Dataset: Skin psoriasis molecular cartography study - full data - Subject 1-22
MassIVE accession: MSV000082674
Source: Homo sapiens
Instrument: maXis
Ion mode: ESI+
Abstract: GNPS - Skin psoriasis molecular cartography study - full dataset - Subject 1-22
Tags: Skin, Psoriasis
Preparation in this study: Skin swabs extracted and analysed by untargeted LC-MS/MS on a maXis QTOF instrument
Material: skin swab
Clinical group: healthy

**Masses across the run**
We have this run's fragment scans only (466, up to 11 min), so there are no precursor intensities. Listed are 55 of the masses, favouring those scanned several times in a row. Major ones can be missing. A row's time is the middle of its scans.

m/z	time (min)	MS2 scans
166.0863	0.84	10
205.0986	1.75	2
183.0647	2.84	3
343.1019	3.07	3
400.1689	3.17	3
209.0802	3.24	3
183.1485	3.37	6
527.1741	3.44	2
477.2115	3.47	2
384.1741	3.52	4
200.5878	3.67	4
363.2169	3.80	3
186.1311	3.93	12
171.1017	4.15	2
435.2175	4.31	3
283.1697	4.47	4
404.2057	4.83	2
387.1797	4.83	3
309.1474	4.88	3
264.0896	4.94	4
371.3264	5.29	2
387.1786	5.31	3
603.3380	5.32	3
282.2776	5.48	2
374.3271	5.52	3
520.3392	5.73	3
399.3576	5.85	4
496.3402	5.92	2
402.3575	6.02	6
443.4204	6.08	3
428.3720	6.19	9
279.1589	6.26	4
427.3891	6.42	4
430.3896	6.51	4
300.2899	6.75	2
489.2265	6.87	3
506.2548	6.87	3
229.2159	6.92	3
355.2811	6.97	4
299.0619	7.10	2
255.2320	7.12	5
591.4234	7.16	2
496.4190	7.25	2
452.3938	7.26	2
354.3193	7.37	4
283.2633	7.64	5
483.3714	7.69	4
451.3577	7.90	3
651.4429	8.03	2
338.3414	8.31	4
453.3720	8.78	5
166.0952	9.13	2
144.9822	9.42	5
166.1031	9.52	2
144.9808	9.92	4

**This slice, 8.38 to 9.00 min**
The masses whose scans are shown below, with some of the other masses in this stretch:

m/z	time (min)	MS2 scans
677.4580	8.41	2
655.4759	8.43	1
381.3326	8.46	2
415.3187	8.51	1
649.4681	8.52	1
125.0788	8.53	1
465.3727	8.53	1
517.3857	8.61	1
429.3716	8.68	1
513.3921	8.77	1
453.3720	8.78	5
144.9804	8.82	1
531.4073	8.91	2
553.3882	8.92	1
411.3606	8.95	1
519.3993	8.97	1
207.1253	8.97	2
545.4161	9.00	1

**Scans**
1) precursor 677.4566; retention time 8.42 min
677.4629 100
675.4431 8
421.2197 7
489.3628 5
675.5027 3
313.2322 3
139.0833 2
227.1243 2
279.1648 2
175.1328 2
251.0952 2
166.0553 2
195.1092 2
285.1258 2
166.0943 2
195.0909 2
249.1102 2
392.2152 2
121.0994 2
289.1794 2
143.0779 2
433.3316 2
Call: Best ion formula, uncertain: C37H66NaO9+. This ion alone may not settle the call.

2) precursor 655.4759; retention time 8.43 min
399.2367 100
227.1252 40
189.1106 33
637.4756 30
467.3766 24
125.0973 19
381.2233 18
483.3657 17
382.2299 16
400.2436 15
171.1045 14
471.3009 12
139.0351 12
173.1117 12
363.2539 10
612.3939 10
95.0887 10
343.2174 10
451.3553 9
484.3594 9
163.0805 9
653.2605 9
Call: Best ion formula, uncertain: C37H67O9+. This scan alone may not settle the call.

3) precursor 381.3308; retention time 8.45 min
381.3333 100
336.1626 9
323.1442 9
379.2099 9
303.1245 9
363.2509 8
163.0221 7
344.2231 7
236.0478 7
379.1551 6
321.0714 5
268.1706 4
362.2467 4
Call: Best ion formula, uncertain: C22H46NaO3+. This ion alone may not settle the call.

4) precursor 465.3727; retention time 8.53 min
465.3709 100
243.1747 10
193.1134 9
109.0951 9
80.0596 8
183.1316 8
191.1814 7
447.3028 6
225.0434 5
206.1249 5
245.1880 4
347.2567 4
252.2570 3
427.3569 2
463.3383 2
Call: Best ion formula, uncertain: C30H50NaO2+. This ion alone may not settle the call.

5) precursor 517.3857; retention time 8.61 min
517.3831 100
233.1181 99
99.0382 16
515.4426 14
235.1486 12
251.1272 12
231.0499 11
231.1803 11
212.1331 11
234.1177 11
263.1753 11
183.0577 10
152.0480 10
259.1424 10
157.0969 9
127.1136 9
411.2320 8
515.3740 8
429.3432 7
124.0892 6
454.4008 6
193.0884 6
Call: C30H54NaO5+; most likely C30H54O5 as [M+Na]+. No structure assigned. This scan alone may not settle the call.
Peaks:
  517.3831: precursor
  251.1272: C14H19O4+
  235.1486: C18H19+
  233.1181: C14H17O3+

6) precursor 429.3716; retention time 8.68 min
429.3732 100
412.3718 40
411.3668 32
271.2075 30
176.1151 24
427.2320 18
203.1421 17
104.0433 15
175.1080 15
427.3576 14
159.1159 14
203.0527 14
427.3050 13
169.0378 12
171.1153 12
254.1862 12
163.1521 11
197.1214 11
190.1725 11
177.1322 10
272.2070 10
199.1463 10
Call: Best ion formula, uncertain: C29H49O2+.

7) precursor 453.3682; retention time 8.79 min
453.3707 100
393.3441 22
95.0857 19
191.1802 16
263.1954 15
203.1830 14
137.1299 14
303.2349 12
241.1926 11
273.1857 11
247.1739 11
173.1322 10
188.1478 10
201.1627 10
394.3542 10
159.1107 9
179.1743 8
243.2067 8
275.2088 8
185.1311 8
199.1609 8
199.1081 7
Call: Low-mass fragments fit 173.1322 C13H17+, 95.0857 C7H11+. Ranked ion formulas (unconfirmed): C26H49N2O4+, score 0.28.

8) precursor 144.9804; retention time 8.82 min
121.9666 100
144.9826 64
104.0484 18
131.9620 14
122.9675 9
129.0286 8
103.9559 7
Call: Best ion formula, uncertain: C2H7ClO3P+. This scan alone may not settle the call. Much of the strong signal is not assigned to this ion.

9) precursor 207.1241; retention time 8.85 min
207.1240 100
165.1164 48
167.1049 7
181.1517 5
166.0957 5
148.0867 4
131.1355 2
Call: Ion formula C10H15N4O+; adduct and structure open. This scan alone may not settle the call.

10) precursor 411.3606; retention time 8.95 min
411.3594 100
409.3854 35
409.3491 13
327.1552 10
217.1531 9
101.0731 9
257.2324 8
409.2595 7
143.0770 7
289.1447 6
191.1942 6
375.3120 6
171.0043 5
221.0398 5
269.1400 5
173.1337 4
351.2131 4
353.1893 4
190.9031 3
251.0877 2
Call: Best ion formula, uncertain: C29H47O+. This scan alone may not settle the call.

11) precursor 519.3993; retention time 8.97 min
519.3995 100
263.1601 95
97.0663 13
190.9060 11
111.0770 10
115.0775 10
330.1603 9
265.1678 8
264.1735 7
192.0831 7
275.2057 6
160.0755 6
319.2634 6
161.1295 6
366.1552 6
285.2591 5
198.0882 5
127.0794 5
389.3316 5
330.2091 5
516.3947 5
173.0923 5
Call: C30H56NaO5+; most likely C30H56O5 as [M+Na]+. No structure assigned. Likely class: Fatty Acyls. This scan alone may not settle the call.
Peaks:
  519.3995: precursor
  319.2634: C21H35O2+
  285.2591: C21H33+
  263.1601: C14H24NaO3+
  173.0923: C10H14NaO+
  111.0770: C5H12NaO+

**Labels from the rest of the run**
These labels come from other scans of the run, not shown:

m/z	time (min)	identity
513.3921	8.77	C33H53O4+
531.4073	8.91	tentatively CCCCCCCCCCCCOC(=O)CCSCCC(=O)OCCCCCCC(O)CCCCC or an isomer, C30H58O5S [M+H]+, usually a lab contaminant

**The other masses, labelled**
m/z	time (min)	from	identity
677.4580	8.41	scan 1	tentatively C37H66NaO9+
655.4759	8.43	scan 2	tentatively C37H67O9+
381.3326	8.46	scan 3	tentatively C22H46NaO3+
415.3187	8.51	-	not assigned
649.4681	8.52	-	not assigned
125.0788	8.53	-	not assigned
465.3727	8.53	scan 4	tentatively C30H50NaO2+
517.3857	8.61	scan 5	probably C30H54O5 [M+Na]+
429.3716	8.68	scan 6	tentatively C29H49O2+
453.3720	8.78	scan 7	not assigned
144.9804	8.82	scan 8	tentatively C2H7ClO3P+ (the spectrum may be mixed)
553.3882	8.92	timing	probably [M+Na]+ of the molecule that gives 531.4073 (tentatively CCCCCCCCCCCCOC(=O)CCSCCC(=O)OCCCCCCC(O)CCCCC or an isomer), usually a lab contaminant
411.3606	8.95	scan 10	tentatively C29H47O+
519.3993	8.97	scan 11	probably C30H56O5 [M+Na]+
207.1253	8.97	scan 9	probably C10H15N4O+
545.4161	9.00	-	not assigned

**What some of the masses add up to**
- At 8.91 min, 2 masses probably come from one molecule, tentatively CCCCCCCCCCCCOC(=O)CCSCCC(=O)OCCCCCCC(O)CCCCC or an isomer (C30H58O5S), usually a lab contaminant: 531.4073 [M+H]+ and 553.3882 [M+Na]+.